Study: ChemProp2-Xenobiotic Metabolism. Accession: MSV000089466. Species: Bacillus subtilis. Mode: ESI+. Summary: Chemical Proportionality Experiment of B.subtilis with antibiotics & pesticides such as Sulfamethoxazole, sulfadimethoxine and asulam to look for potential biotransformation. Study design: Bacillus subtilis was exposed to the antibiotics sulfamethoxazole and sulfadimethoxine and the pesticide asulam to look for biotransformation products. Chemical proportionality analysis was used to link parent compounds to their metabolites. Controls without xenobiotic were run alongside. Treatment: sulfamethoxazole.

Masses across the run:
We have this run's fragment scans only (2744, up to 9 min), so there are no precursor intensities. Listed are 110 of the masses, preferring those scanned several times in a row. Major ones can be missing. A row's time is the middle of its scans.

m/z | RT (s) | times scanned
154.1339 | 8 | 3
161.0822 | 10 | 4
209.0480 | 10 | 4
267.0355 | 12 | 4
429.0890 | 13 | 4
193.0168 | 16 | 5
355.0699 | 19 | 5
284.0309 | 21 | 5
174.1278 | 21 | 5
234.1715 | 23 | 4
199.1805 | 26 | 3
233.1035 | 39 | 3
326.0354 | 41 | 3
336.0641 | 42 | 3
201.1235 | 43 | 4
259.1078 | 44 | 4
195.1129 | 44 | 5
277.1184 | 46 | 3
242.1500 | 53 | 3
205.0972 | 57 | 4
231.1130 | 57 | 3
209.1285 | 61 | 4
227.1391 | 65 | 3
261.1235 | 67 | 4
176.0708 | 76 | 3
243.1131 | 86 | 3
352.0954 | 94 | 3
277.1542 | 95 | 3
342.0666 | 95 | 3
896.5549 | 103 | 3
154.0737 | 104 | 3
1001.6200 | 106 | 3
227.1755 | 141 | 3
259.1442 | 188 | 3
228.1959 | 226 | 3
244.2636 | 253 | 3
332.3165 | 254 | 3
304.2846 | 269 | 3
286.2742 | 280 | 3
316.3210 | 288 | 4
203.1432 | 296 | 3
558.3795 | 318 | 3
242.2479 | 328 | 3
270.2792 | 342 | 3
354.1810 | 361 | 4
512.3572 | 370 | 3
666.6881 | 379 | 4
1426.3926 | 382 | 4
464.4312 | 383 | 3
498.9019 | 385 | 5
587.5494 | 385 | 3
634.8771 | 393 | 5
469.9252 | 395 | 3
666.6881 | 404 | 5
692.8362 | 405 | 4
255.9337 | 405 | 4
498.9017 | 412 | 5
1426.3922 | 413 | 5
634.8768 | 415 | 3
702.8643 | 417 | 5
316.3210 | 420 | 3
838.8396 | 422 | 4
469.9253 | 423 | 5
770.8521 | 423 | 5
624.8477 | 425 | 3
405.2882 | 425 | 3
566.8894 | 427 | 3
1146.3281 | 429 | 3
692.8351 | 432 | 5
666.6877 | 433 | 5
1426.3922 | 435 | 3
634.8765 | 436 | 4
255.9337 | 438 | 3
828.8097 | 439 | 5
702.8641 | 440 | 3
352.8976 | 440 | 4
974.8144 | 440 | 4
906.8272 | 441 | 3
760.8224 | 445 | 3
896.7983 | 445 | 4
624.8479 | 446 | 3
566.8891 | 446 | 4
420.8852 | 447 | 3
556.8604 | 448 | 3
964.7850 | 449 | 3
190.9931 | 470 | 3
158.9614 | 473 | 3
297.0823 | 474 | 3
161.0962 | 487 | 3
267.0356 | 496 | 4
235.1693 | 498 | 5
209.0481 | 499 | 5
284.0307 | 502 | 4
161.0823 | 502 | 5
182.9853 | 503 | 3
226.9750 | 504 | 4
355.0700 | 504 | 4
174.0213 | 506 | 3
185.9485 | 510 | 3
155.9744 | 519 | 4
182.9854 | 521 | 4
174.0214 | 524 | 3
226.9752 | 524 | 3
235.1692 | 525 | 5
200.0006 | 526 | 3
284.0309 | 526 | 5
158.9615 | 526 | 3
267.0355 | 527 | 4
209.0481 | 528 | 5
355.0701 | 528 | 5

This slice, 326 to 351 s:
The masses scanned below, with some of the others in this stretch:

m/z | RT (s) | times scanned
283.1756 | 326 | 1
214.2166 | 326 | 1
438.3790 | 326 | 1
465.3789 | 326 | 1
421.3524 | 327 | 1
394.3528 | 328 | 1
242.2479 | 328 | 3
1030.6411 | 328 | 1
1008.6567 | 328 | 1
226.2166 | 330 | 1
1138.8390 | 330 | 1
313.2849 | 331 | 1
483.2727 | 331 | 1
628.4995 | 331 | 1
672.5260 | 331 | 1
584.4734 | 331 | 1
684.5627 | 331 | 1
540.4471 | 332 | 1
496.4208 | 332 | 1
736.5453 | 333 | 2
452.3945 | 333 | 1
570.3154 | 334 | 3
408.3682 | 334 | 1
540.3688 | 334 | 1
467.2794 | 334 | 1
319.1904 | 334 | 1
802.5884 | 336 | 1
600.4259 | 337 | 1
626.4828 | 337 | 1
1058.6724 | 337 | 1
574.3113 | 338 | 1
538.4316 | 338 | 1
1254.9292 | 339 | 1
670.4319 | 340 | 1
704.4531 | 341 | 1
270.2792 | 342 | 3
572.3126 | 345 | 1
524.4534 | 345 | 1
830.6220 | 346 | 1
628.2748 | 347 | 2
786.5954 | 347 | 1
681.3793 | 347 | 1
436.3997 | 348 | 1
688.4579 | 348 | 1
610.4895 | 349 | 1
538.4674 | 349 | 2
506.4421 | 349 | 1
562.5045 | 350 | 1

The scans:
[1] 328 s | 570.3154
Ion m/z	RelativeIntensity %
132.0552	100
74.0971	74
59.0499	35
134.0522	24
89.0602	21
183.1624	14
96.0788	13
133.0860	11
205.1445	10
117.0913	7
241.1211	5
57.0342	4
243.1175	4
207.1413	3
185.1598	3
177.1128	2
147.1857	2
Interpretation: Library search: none. No confident formula. By mass alone: 133.0860 C6H13O3+, 117.0913 C6H13O2+, 89.0602 C4H9O2+.

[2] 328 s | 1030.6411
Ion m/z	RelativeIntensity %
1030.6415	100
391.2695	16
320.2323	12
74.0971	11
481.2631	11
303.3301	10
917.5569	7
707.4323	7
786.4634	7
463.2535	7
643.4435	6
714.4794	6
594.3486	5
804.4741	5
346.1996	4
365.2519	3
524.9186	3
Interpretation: Ion C51H89N7NaO13+, likely [M+Na]+ of C51H89N7O13; structure open.
Candidates for C51H89N7O13 [M+Na]+, with the chance of each: Surfactin A, CC(C)CCCCCCCC1CC(=O)NC(CCC(=O)O)C(=O)NC(CC(C)C)C(=O)NC(CC(C)C)C(=O)NC(C(C)C)C(=O)NC(CC(=O)O)C(=O)NC(CC(C)C)C(=O)NC(CC(C)C)C(=O)O1: 0.17; CCC(C)C1NC(=O)C(CC(C)C)NC(=O)C(CC(=O)O)NC(=O)C(C(C)C)NC(=O)C(CC(C)C)NC(=O)C(CC(C)C)NC(=O)C(CCC(=O)O)NC(=O)CC(CCCCCCCC(C)C)OC1=O: 0.08; CCC(C)CCCCCCC1CC(=O)NC(CCC(=O)O)C(=O)NC(CC(C)C)C(=O)NC(CC(C)C)C(=O)NC(C(C)C)C(=O)NC(CC(=O)O)C(=O)NC(CC(C)C)C(=O)NC(CC(C)C)C(=O)O1: 0.08; CCC(C)CCCCCCC1CC(=O)NC(CCC(=O)O)C(=O)NC(CC(C)C)C(=O)NC(CC(C)C)C(=O)NC(C(C)C)C(=O)NC(CC(=O)O)C(=O)NC(CC(C)C)C(=O)NC(C(C)CC)C(=O)O1: 0.06; Gageostatin C, CCC(C)CC(C)CCCC=CC(=O)NC(CCC(=O)O)C(=O)NC(CC(C)C)C(=O)NC(CC(C)C)C(=O)NC(C(=O)NC(CC(=O)O)C(=O)NC(CC(C)C)C(=O)NC(CC(C)C)C(=O)O)C(C)C: 0.03; other: 0.58

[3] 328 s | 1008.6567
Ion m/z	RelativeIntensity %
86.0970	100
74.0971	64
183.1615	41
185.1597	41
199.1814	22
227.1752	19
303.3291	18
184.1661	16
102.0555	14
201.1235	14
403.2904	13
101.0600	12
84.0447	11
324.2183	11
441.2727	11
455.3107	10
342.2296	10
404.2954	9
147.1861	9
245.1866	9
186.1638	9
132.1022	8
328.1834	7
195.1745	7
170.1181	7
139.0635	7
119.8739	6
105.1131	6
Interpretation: Comes out with scan 2, and the two masses fit one molecule, C51H89N7O13, as [M+Na]+ there and [M+H]+ here. The ion is then C51H90N7O13+.

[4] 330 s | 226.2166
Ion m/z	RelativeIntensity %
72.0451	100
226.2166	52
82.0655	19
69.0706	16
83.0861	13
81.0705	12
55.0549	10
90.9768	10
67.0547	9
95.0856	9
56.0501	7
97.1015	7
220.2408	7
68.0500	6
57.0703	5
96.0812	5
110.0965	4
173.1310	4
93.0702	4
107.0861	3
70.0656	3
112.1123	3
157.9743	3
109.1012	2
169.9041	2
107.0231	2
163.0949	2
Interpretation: Ion C14H28NO+, likely [M+H]+ of C14H27NO; structure open.
Candidates for C14H27NO [M+H]+, with the chance of each: CCCCCCCCCCCC=CC=NO (in silico): 0.21; other: 0.79

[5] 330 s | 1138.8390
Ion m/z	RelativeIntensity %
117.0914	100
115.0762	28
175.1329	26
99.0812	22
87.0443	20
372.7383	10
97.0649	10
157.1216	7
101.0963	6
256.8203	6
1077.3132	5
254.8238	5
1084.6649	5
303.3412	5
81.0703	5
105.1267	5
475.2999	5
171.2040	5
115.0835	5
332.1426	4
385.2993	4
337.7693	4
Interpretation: Tentatively CC(O)COC(C)COC(C)COC(C)COC(C)COC(C)COC(C)COC(C)COC(C)COC(C)COC(C)COC(C)COC(C)COC(C)COC(C)COC(C)COC(C)COC(C)COC(C)CO (C57H116O20, [M+NH4]+).
Candidates for C57H116O20 [M+NH4]+, with the chance of each: CC(O)COC(C)COC(C)COC(C)COC(C)COC(C)COC(C)COC(C)COC(C)COC(C)COC(C)COC(C)COC(C)COC(C)COC(C)COC(C)COC(C)COC(C)COC(C)CO: 0.58; other: 0.42

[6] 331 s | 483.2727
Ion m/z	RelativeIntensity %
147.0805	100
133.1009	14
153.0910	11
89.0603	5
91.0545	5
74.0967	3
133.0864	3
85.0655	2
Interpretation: Best ion formula, uncertain: C29H39O6+. A better scan would help confirm this.

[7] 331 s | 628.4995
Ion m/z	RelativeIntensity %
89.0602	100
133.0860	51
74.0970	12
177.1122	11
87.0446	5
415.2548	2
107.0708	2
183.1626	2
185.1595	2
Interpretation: [M+NH4]+ of C32H66O10; a weak lead is CCCCCCCCCCCCCCOCCOCCOCCOCCOCCOCCOCCOCCOCCO or something close to it.

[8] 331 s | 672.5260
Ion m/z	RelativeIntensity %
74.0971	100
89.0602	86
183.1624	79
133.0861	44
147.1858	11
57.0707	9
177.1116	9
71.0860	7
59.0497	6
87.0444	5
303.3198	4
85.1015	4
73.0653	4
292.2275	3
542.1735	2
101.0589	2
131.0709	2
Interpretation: Best ion formula, uncertain: C34H74NO11+.

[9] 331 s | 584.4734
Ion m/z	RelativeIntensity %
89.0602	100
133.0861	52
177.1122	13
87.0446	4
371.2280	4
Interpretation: [M+NH4]+ of C30H62O9; a weak lead is CCCCCCCCCCCCCCOCCOCCOCCOCCOCCOCCOCCOCCO or something close to it. Class: Organooxygen compounds.

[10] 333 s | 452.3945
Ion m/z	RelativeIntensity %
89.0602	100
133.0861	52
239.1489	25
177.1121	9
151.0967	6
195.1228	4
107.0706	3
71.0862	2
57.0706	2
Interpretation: [M+NH4]+ of C24H50O6; probably CCCCCCCCCCCCCCOCCOCCOCCOCCOCCO or a near isomer. Class: Organooxygen compounds.

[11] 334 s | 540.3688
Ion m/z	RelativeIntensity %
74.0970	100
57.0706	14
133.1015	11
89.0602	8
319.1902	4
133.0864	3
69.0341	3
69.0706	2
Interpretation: Best ion formula, uncertain: C33H50NO5+. This spectrum alone may not be enough to confirm it.
Candidates for C33H49NO5 [M+H]+, with the chance of each: Phe-DCA, CC(CCC(=O)NC(Cc1ccccc1)C(=O)O)C1CCC2C3CCC4CC(O)CCC4(C)C3CC(O)C12C: 0.14; other: 0.86

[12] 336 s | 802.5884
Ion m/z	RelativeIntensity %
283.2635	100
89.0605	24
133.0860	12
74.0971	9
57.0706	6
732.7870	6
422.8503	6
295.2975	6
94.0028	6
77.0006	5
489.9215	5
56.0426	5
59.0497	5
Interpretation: [M+NH4]+ of C40H80O14; a weak lead is CCCCCCCCCCCCCCCC(=O)OCCOCCOCCOCCOCCOCCOCCOCCOCCOCCOCCOCCO or something close to it.

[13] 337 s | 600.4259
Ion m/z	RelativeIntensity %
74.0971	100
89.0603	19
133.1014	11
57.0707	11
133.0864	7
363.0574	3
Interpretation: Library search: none. No confident formula. By mass alone: 133.1014 C10H13+, 133.0864 C6H13O3+, 89.0603 C4H9O2+.

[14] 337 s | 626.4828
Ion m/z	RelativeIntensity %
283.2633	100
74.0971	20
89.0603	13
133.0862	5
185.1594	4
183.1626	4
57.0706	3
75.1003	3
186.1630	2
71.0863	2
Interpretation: Ion C32H68NO10+, likely [M+NH4]+ of C32H64O10; structure open.
Candidates for C32H64O10 [M+NH4]+, with the chance of each: CCCCCCCCCCCCCCCC(=O)OCCOCCOCCOCCOCCOCCOCCOCCO: 0.46; other: 0.54

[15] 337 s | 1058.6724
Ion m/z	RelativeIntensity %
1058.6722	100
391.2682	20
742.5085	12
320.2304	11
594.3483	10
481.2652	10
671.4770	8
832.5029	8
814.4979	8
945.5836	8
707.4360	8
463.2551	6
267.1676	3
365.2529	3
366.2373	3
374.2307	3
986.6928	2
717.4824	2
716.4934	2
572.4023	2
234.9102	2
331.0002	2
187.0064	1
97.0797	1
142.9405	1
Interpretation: Ion C53H93N7NaO13+, likely [M+Na]+ of C53H93N7O13; structure open.

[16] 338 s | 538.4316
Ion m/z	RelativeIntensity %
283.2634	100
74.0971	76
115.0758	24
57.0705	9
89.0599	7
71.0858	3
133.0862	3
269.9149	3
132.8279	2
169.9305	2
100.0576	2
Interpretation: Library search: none. No confident formula. By mass alone: 115.0758 C6H11O2+, 89.0599 C4H9O2+.

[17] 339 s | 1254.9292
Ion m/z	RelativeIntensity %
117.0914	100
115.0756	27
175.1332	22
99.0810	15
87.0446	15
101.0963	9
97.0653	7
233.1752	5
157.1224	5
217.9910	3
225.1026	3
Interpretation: [M+NH4]+ of C63H128O22, probably CC(O)COC(C)COC(C)COC(C)COC(C)COC(C)COC(C)COC(C)COC(C)COC(C)COC(C)COC(C)COC(C)COC(C)COC(C)COC(C)COC(C)COC(C)COC(C)COC(C)COC(C)CO.
Candidates for C63H128O22 [M+NH4]+, with the chance of each: CC(O)COC(C)COC(C)COC(C)COC(C)COC(C)COC(C)COC(C)COC(C)COC(C)COC(C)COC(C)COC(C)COC(C)COC(C)COC(C)COC(C)COC(C)COC(C)COC(C)COC(C)CO: 0.77; other: 0.23

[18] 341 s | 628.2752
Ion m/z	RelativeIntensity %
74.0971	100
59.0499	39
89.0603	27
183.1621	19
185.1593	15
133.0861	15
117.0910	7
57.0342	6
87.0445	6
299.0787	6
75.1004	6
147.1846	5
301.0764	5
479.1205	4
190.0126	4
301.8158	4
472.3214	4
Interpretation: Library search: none. No confident formula. By mass alone: 133.0861 C6H13O3+, 117.0910 C6H13O2+, 89.0603 C4H9O2+, 87.0445 C4H7O2+.

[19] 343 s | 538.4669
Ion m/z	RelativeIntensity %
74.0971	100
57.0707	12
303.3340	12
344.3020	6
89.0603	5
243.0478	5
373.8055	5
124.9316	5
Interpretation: Best ion formula, uncertain: C29H64NO7+. A better scan would help confirm this.

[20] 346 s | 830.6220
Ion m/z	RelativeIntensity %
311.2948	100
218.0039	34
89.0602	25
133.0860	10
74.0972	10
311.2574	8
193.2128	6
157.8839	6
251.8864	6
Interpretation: [M+NH4]+ of C42H84O14; a weak lead is CCCCCCCCCCCCCCCCCC(=O)OCCOCCOCCOCCOCCOCCOCCOCCOCCOCCOCCOCCO or something close to it.

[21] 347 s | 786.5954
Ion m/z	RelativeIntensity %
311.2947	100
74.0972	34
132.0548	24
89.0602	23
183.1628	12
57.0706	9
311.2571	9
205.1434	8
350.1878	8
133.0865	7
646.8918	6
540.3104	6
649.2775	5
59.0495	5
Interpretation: Best ion formula, uncertain: C40H84NO13+.

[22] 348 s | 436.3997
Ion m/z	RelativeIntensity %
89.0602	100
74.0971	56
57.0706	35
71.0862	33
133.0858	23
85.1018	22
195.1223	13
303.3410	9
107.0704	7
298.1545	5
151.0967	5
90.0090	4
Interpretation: Ion formula C24H54NO5+; adduct and structure open.

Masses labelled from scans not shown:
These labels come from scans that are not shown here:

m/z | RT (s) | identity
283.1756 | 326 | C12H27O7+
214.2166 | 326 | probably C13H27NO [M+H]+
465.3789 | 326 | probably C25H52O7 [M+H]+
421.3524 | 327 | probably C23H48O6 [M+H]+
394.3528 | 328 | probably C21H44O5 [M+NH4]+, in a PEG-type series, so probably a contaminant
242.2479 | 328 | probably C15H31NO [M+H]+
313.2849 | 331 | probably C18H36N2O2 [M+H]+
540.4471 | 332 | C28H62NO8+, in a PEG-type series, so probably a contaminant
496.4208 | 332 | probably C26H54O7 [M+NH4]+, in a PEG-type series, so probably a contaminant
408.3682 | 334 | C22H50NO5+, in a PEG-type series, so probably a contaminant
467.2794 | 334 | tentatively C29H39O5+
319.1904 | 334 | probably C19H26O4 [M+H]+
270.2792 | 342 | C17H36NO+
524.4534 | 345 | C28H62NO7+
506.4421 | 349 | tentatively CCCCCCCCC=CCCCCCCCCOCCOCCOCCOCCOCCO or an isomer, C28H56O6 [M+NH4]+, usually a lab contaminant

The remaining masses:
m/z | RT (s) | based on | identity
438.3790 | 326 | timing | probably [M+NH4]+ of the molecule that gives 421.3524 (C23H48O6)
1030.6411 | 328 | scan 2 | probably C51H89N7O13 [M+Na]+
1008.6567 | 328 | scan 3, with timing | probably [M+H]+ of the molecule that gives 1030.6411 (C51H89N7O13)
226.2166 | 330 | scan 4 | probably C14H27NO [M+H]+
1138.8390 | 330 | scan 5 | tentatively CC(O)COC(C)COC(C)COC(C)COC(C)COC(C)COC(C)COC(C)COC(C)COC(C)COC(C)COC(C)COC(C)COC(C)COC(C)COC(C)COC(C)COC(C)COC(C)CO, C57H116O20 [M+NH4]+, usually a lab contaminant
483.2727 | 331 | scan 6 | tentatively C29H39O6+
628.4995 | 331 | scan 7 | tentatively CCCCCCCCCCCCCCOCCOCCOCCOCCOCCOCCOCCOCCOCCO or an isomer, C32H66O10 [M+NH4]+, usually a lab contaminant
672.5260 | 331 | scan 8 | tentatively C34H74NO11+, in a PEG-type series, so probably a contaminant
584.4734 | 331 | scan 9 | tentatively CCCCCCCCCCCCCCOCCOCCOCCOCCOCCOCCOCCOCCO or an isomer, C30H62O9 [M+NH4]+, usually a lab contaminant
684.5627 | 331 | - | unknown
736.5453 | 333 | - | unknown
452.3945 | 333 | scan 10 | likely CCCCCCCCCCCCCCOCCOCCOCCOCCOCCO or an isomer, C24H50O6 [M+NH4]+, usually a lab contaminant
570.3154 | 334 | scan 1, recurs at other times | unknown (perhaps background, or a peak's tail)
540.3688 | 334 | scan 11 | tentatively C33H50NO5+
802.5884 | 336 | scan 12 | tentatively CCCCCCCCCCCCCCCC(=O)OCCOCCOCCOCCOCCOCCOCCOCCOCCOCCOCCOCCO or an isomer, C40H80O14 [M+NH4]+, usually a lab contaminant
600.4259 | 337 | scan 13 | unknown
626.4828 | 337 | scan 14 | probably C32H64O10 [M+NH4]+
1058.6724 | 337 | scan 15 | probably C53H93N7O13 [M+Na]+
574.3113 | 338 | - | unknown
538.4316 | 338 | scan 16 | unknown
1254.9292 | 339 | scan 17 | likely CC(O)COC(C)COC(C)COC(C)COC(C)COC(C)COC(C)COC(C)COC(C)COC(C)COC(C)COC(C)COC(C)COC(C)COC(C)COC(C)COC(C)COC(C)COC(C)COC(C)COC(C)CO, C63H128O22 [M+NH4]+, usually a lab contaminant
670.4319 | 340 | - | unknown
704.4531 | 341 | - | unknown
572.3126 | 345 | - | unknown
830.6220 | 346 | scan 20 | tentatively CCCCCCCCCCCCCCCCCC(=O)OCCOCCOCCOCCOCCOCCOCCOCCOCCOCCOCCOCCO or an isomer, C42H84O14 [M+NH4]+, usually a lab contaminant
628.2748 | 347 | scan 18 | unknown
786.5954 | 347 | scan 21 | tentatively C40H84NO13+
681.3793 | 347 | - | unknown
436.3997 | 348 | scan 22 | C24H54NO5+
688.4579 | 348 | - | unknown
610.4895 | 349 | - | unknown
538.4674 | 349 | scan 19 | tentatively C29H64NO7+
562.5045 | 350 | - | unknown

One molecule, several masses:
- At 327 s, 2 masses probably come from one molecule, C23H48O6: 421.3524 [M+H]+ and 438.3790 [M+NH4]+.
- At 328 s, 2 masses probably come from one molecule, C51H89N7O13: 1030.6411 [M+Na]+ and 1008.6567 [M+H]+.